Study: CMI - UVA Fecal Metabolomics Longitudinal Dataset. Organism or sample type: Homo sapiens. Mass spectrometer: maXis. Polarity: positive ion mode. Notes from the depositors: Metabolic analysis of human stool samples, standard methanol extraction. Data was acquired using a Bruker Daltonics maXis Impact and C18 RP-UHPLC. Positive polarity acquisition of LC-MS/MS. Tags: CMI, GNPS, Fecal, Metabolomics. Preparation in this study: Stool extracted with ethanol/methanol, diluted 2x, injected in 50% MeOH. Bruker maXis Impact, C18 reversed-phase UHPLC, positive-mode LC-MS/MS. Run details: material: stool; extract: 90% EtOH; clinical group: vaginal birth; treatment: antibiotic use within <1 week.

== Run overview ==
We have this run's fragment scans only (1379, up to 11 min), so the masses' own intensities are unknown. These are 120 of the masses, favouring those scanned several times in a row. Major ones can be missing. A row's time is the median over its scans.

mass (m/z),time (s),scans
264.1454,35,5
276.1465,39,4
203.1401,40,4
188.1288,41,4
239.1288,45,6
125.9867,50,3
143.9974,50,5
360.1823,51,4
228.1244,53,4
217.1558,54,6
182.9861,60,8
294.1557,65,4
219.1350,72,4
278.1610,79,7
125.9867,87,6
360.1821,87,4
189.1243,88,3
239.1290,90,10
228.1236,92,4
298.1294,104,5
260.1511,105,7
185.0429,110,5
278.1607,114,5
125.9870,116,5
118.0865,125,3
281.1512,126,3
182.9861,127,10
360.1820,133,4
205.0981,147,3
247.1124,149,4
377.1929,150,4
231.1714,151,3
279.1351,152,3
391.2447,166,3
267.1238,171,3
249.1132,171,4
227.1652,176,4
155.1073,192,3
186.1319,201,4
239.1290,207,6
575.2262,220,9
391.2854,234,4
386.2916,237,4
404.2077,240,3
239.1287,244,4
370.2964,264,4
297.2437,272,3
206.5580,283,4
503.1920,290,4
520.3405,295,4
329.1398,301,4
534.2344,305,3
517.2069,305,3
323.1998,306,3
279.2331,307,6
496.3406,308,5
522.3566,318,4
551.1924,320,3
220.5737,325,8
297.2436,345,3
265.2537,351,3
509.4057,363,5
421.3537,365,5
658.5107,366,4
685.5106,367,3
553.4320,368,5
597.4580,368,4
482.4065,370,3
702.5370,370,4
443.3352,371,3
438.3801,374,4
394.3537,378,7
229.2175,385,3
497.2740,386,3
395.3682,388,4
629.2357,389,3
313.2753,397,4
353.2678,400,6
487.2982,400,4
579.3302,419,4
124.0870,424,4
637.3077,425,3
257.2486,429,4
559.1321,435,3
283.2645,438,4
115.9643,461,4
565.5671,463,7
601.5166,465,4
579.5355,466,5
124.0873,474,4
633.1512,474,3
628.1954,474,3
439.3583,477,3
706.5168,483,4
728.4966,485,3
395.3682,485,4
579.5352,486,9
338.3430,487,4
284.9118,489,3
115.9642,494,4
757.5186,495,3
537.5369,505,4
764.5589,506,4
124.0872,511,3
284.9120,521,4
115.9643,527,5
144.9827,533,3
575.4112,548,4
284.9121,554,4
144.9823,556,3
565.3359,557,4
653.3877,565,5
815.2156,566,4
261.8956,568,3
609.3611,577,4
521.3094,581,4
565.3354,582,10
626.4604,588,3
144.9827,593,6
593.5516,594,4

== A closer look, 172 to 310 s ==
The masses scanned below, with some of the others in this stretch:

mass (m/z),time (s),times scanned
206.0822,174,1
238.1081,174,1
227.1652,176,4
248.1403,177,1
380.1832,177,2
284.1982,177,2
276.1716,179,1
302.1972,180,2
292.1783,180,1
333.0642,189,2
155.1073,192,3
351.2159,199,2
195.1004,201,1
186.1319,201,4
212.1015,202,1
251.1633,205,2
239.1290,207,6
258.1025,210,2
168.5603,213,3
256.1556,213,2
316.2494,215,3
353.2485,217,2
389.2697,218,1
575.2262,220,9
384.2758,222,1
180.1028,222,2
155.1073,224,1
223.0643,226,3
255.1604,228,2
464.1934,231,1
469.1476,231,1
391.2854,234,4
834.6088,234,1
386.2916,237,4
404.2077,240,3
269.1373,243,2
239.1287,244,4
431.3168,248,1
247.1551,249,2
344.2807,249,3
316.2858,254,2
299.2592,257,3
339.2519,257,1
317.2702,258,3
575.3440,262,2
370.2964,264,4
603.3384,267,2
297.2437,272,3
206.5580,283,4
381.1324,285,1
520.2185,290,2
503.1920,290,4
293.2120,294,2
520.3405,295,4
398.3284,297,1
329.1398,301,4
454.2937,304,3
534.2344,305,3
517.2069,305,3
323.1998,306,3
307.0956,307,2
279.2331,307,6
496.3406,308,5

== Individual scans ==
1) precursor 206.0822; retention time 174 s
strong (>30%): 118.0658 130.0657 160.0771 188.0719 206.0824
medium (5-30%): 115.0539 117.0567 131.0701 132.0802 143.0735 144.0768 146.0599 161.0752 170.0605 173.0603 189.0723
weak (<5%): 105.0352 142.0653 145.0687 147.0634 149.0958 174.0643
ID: [M+H]+ of Indolelactic acid (C11H11NO3); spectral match. O=C(O)C(O)Cc1c[nH]c2ccccc12. Belongs to Organoheterocyclic compounds > Indoles and derivatives.
Assigned peaks:
115.0539 C9H7+ (C2H5NO3 lost)
118.0658 C8H8N+ (C3H4O3 lost)
130.0657 C9H8N+ indolylmethyl (quinolinium)
132.0802 C9H10N+ (C2H2O3 lost)
142.0653 C10H8N+ (CH2O2 + H2O lost)
143.0735 C10H9N+•
146.0599 C9H8NO+ (C2H4O2 lost)
160.0771 C10H10NO+ (CH2O2 lost)
170.0605 C11H8NO+ (2 H2O lost)
188.0719 C11H10NO2+ (H2O lost)
206.0824 C11H12NO3+ (precursor)

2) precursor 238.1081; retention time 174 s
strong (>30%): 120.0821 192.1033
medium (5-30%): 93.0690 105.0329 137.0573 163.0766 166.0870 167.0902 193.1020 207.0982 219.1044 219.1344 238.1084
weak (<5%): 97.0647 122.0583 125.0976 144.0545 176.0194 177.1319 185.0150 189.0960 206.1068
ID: [M+H]+ of C12H15NO4; a weak lead is N-lactoyl-phenylalanine, CC(O)C(=O)NC(Cc1ccccc1)C(=O)O or something close to it. Class: Carboxylic acids and derivatives.
Assigned peaks:
93.0690 C7H9+
97.0647 C6H9O+
105.0329 C7H5O+
120.0821 C8H10N+
163.0766 C10H11O2+ (C2H5NO2 lost)
166.0870 C9H12NO2+ (C3H4O2 lost)
192.1033 C11H14NO2+ (CH2O2 lost)
238.1084 C12H16NO4+ (precursor)
Ranked candidates for C12H15NO4 [M+H]+:
N-lactoyl-phenylalanine, CC(O)C(=O)NC(Cc1ccccc1)C(=O)O 0.32
2-[(2-methoxyacetyl)amino]-3-phenylpropanoic acid, COCC(=O)NC(Cc1ccccc1)C(=O)O 0.04
not listed 0.64

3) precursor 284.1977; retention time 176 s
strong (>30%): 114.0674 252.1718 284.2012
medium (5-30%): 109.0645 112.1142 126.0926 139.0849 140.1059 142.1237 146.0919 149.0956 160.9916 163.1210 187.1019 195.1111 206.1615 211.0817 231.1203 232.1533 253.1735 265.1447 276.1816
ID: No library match. Formula candidates: C14H26N3O3+, score 0.25. Neutral losses: CH4O to 252.1718. Small ions: 146.0919 C5H12N3O2+, 142.1237 C8H16NO+, 126.0926 C7H12NO+.

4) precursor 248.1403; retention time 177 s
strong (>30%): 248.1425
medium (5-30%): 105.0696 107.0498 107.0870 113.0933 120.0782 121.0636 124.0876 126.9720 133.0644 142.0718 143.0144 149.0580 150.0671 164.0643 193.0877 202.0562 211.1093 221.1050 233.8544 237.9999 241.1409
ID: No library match. Formula candidates: C13H18N3O2+, score 0.13. Small ions: 105.0696 C8H9+.

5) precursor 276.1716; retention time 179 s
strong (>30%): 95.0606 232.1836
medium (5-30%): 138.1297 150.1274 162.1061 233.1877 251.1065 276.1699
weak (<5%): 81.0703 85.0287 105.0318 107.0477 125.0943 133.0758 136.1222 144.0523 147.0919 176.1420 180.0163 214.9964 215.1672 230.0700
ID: Best ion formula, uncertain: C15H22N3O2+. This scan alone may not settle the call.

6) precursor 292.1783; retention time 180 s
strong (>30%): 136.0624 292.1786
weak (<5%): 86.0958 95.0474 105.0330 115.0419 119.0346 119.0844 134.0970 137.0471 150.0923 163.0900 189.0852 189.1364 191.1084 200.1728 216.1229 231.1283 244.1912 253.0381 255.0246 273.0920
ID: C14H22N5O2+; most likely C14H21N5O2 as [M+H]+. No structure assigned.
Assigned peaks:
86.0958 C5H12N+
105.0330 C7H5O+
119.0346 C5H3N4+
134.0970 C9H12N+
136.0624 C5H6N5+
189.1364 C7H17N4O2+
292.1786 C14H22N5O2+ (precursor)

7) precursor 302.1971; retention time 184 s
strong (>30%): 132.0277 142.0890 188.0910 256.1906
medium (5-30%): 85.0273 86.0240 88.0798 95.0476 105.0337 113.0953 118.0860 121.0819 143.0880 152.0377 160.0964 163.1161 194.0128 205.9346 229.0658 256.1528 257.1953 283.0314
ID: The ion is C15H28NO5+.
Assigned peaks:
86.0240 C3H4NO2+
105.0337 C7H5O+
113.0953 C7H13O+
118.0860 C5H12NO2+
160.0964 C7H14NO3+
188.0910 C8H14NO4+
256.1906 C14H26NO3+ (CH2O2 lost)

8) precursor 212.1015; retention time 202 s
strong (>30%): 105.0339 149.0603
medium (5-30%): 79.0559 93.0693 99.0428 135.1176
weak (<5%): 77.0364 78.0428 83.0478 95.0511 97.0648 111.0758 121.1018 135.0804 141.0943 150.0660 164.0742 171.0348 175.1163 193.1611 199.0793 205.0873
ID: Best ion formula, uncertain: C11H15O4+. The selected precursor is its M+1 isotope peak.

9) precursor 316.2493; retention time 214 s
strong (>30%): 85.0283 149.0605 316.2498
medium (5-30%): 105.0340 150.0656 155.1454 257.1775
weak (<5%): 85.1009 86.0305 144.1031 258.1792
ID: CAR 10:0, C17H33NO4, [M+H]+; acylcarnitine by its class-specific fragments.
Assigned peaks:
85.0283 C4H5O2+
105.0340 C7H5O+
149.0605 C9H9O2+
316.2498 C17H34NO4+ (precursor)

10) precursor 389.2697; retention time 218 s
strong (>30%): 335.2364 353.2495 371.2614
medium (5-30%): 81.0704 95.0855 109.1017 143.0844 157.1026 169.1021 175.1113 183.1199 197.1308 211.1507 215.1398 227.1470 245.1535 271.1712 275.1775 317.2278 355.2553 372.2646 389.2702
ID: The ion is C24H37O4+. Class: Steroids and steroid derivatives.
Assigned peaks:
81.0704 C6H9+
95.0855 C7H11+
109.1017 C8H13+
157.1026 C12H13+
169.1021 C13H13+
175.1113 C12H15O+
245.1535 C16H21O2+
271.1712 C18H23O2+
317.2278 C24H29+
335.2364 C24H31O+ (3 H2O lost)
353.2495 C24H33O2+ (2 H2O lost)
371.2614 C24H35O3+ (H2O lost)
389.2702 C24H37O4+ (precursor)

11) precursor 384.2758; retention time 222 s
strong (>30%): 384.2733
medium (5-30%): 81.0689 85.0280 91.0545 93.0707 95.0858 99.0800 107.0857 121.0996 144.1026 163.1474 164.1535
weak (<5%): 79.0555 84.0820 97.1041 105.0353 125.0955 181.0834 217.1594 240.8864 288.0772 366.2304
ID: Best ion formula, uncertain: C21H38NO5+.
Assigned peaks:
79.0555 C6H7+
81.0689 C6H9+
84.0820 C5H10N+
85.0280 C4H5O2+
91.0545 C7H7+
93.0707 C7H9+
95.0858 C7H11+
99.0800 C6H11O+
107.0857 C8H11+
125.0955 C8H13O+
144.1026 C7H14NO2+
163.1474 C12H19+
384.2733 C21H38NO5+ (precursor)

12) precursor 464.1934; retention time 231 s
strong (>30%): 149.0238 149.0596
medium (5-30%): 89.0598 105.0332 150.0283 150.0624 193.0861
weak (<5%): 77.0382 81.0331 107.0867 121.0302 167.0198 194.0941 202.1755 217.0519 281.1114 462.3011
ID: C23H30NO9+; most likely C23H26O9 as [M+NH4]+. No structure assigned. Class: Benzene and substituted derivatives.
Assigned peaks:
89.0598 C4H9O2+
105.0332 C7H5O+
149.0238 C8H5O3+
149.0596 C9H9O2+
193.0861 C11H13O3+
Ranked candidates for C23H26O9 [M+NH4]+:
O=C(OCCOCCOC(=O)c1ccccc1C(=O)OCCOCCO)c1ccccc1 (in silico) 0.23
not listed 0.77

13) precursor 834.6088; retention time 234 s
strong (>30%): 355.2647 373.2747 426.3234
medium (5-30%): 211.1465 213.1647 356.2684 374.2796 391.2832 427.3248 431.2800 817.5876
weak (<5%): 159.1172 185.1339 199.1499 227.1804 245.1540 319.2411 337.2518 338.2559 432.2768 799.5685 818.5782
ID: The ion is C48H84NO10+. Class: Steroids and steroid derivatives.
Assigned peaks:
159.1172 C12H15+
199.1499 C15H19+
213.1647 C16H21+
227.1804 C17H23+
245.1540 C16H21O2+
337.2518 C24H33O+
355.2647 C24H35O2+
373.2747 C24H37O3+
391.2832 C24H39O4+
426.3234 C24H44NO5+
431.2800 C26H39O5+
799.5685 C48H79O9+ (H2O + NH3 lost)
817.5876 C48H81O10+ (NH3 lost)

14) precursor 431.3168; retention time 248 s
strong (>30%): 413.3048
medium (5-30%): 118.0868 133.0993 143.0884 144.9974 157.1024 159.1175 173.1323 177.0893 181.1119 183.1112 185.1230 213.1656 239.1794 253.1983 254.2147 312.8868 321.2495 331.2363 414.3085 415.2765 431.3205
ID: The ion is C27H43O4+.
Assigned peaks:
157.1024 C12H13+
159.1175 C12H15+
173.1323 C13H17+
213.1656 C16H21+
239.1794 C18H23+
413.3048 C27H41O3+ (H2O lost)
431.3205 C27H43O4+ (precursor)

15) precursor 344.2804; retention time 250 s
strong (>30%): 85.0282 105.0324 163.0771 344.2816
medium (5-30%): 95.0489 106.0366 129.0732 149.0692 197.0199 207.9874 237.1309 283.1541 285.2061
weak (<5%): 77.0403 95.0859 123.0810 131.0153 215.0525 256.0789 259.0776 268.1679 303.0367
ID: The ion is C19H38NO4+. This scan alone may not settle the call.

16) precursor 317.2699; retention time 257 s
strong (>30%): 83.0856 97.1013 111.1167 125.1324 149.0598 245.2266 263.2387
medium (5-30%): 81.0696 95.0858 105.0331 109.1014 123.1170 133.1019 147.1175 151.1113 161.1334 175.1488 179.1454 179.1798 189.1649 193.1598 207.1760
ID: C18H37O4+; most likely C18H36O4 as [M+H]+. No structure assigned. Class: Fatty Acyls.
Assigned peaks:
81.0696 C6H9+
83.0856 C6H11+
95.0858 C7H11+
97.1013 C7H13+
109.1014 C8H13+
111.1167 C8H15+
123.1170 C9H15+
125.1324 C9H17+
133.1019 C10H13+
147.1175 C11H15+
151.1113 C10H15O+
161.1334 C12H17+
245.2266 C18H29+
263.2387 C18H31O+ (3 H2O lost)

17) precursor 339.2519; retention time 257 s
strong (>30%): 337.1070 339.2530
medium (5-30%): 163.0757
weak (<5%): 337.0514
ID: Comes out with scan 16, and the two masses fit one molecule, C18H36O4, as [M+H]+ there and [M+Na]+ here. That would make the ion C18H36NaO4+.

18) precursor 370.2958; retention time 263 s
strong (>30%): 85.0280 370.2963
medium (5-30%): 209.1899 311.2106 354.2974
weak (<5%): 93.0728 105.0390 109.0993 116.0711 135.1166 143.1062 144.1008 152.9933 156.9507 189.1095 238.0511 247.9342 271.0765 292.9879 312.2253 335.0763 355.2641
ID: The ion is C21H40NO4+.
Assigned peaks:
85.0280 C4H5O2+
116.0711 C5H10NO2+
143.1062 C8H15O2+
209.1899 C14H25O+
370.2963 C21H40NO4+ (precursor)

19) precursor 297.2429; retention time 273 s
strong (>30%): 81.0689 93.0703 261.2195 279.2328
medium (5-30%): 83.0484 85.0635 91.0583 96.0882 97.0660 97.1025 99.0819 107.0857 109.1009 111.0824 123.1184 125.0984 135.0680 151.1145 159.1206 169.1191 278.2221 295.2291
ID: The ion is C18H33O3+.

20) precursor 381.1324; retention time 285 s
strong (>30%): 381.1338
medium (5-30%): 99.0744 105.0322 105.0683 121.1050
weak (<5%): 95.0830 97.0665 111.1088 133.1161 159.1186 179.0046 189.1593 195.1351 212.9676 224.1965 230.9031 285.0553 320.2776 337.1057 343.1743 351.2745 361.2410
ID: The ion is C20H22NaO6+.

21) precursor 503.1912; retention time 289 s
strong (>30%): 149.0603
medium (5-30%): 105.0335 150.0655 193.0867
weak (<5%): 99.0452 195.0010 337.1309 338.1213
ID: C26H31O10+; most likely C26H30O10 as [M+H]+. No structure assigned. Class: Benzene and substituted derivatives.
Assigned peaks:
99.0452 C5H7O2+
105.0335 C7H5O+
149.0603 C9H9O2+
193.0867 C11H13O3+
Ranked candidates for C26H30O10 [M+H]+:
O=C(CCC(=O)OCCOCCOC(=O)c1ccccc1)OCCOCCOC(=O)c1ccccc1 (in silico) 0.22
not listed 0.78

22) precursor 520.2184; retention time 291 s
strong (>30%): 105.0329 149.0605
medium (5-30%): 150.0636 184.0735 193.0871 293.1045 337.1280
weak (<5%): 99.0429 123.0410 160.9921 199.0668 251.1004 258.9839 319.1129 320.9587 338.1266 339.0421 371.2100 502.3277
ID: Comes out with scan 21, and the two masses fit one molecule, C26H30O10, as [M+H]+ there and [M+NH4]+ here. The ion is then C26H34NO10+.
Assigned peaks:
105.0329 C7H5O+
149.0605 C9H9O2+
193.0871 C11H13O3+
293.1045 C15H17O6+
337.1280 C17H21O7+
Ranked candidates for C26H30O10 [M+NH4]+:
O=C(CCC(=O)OCCOCCOC(=O)c1ccccc1)OCCOCCOC(=O)c1ccccc1 (in silico) 0.23
not listed 0.77

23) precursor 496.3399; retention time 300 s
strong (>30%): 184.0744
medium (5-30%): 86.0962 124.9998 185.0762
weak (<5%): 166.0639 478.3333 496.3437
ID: The ion is C24H51NO7P+. Class: Glycerophospholipids.
Assigned peaks:
86.0962 C5H12N+
124.9998 C2H6O4P+
184.0744 C5H15NO4P+
496.3437 C24H51NO7P+ (precursor)

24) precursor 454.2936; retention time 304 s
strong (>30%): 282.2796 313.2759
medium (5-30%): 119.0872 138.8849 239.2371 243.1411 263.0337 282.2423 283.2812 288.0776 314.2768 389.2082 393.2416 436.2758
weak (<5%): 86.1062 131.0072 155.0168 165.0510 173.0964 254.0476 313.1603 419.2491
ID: lysophosphatidylethanolamine; LPE 16:0; C21H44NO7P; [M+H]+.
Assigned peaks:
173.0964 C12H13O+
239.2371 C16H31O+
282.2423 C17H32NO2+
282.2796 C18H36NO+
313.2759 C19H37O3+
393.2416 C19H38O6P+ (C2H7NO lost)

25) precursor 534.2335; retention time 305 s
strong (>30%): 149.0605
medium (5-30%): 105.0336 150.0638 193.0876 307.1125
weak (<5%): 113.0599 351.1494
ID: C27H36NO10+; most likely C27H32O10 as [M+NH4]+. No structure assigned. Class: Benzene and substituted derivatives.
Assigned peaks:
105.0336 C7H5O+
113.0599 C6H9O2+
149.0605 C9H9O2+
193.0876 C11H13O3+
Ranked candidates for C27H32O10 [M+NH4]+:
O=C(CCCC(=O)OCCOCCOC(=O)c1ccccc1)OCCOCCOC(=O)c1ccccc1 (in silico) 0.17
CC(CC(=O)OCCOCCOC(=O)c1ccccc1)C(=O)OCCOCCOC(=O)c1ccccc1 (in silico) 0.03
not listed 0.80

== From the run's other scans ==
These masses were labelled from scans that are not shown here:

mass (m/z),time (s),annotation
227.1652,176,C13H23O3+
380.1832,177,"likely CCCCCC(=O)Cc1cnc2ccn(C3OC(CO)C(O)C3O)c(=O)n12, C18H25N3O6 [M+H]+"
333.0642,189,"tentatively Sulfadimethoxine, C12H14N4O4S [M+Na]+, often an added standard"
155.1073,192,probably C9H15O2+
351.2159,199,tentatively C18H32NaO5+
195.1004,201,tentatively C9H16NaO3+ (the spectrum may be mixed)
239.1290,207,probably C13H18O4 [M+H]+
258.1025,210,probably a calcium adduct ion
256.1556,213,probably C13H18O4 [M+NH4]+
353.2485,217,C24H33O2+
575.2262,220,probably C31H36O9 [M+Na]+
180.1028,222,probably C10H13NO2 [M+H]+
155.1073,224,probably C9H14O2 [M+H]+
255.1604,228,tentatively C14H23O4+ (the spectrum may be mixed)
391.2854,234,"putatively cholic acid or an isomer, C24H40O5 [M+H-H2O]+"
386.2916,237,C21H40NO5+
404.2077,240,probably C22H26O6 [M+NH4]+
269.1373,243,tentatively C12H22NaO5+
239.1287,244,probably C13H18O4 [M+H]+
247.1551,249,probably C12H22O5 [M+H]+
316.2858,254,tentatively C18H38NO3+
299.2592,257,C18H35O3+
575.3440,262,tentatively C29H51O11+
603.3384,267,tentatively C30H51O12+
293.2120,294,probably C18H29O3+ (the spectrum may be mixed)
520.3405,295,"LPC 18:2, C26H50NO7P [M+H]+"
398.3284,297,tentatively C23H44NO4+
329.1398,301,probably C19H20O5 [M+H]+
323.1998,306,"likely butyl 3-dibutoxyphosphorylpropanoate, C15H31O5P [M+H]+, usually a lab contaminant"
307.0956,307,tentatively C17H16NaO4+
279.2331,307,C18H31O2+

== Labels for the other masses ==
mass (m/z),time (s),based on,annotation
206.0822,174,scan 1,"putatively Indolelactic acid, C11H11NO3 [M+H]+"
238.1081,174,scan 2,"tentatively N-lactoyl-phenylalanine or an isomer, C12H15NO4 [M+H]+"
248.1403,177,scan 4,not assigned
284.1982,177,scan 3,not assigned
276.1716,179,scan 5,tentatively C15H22N3O2+
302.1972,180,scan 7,C15H28NO5+
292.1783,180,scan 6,probably C14H21N5O2 [M+H]+
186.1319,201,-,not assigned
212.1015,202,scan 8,perhaps an isotope peak of C11H15O4+
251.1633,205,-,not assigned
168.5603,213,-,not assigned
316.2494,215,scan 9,"CAR 10:0, C17H33NO4 [M+H]+"
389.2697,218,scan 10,C24H37O4+
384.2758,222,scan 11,tentatively C21H38NO5+
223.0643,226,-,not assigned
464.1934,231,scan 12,probably C23H26O9 [M+NH4]+
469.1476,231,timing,probably [M+Na]+ of the molecule that gives 464.1934 (C23H26O9)
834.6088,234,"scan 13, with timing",probably [2M+NH4]+ of the molecule that gives 391.2854 (putatively cholic acid or an isomer)
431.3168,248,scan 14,C27H43O4+
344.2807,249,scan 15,probably C19H38NO4+
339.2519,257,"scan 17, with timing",probably [M+Na]+ of the molecule that gives 317.2702 (C18H36O4)
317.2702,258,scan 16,probably C18H36O4 [M+H]+
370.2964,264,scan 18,C21H40NO4+
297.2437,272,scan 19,probably C18H33O3+
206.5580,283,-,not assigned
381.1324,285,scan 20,probably C20H22NaO6+
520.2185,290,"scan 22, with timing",probably [M+NH4]+ of the molecule that gives 503.1920 (C26H30O10)
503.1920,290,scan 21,probably C26H30O10 [M+H]+
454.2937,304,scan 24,"LPE 16:0, C21H44NO7P [M+H]+"
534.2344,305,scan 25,probably C27H32O10 [M+NH4]+
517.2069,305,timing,probably [M+H]+ of the molecule that gives 534.2344 (C27H32O10)
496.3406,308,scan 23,C24H51NO7P+

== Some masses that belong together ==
- At 231 s, 2 masses probably come from one molecule, C23H26O9: 464.1934 [M+NH4]+ and 469.1476 [M+Na]+.
- At 234 s, 2 masses probably come from one molecule, putatively cholic acid or an isomer (C24H40O5): 391.2854 [M+H-H2O]+ and 834.6088 [2M+NH4]+.
- At 258 s, 2 masses probably come from one molecule, C18H36O4: 317.2702 [M+H]+ and 339.2519 [M+Na]+.
- At 290 s, 2 masses probably come from one molecule, C26H30O10: 503.1920 [M+H]+ and 520.2185 [M+NH4]+.
- At 305 s, 2 masses probably come from one molecule, C27H32O10: 534.2344 [M+NH4]+ and 517.2069 [M+H]+.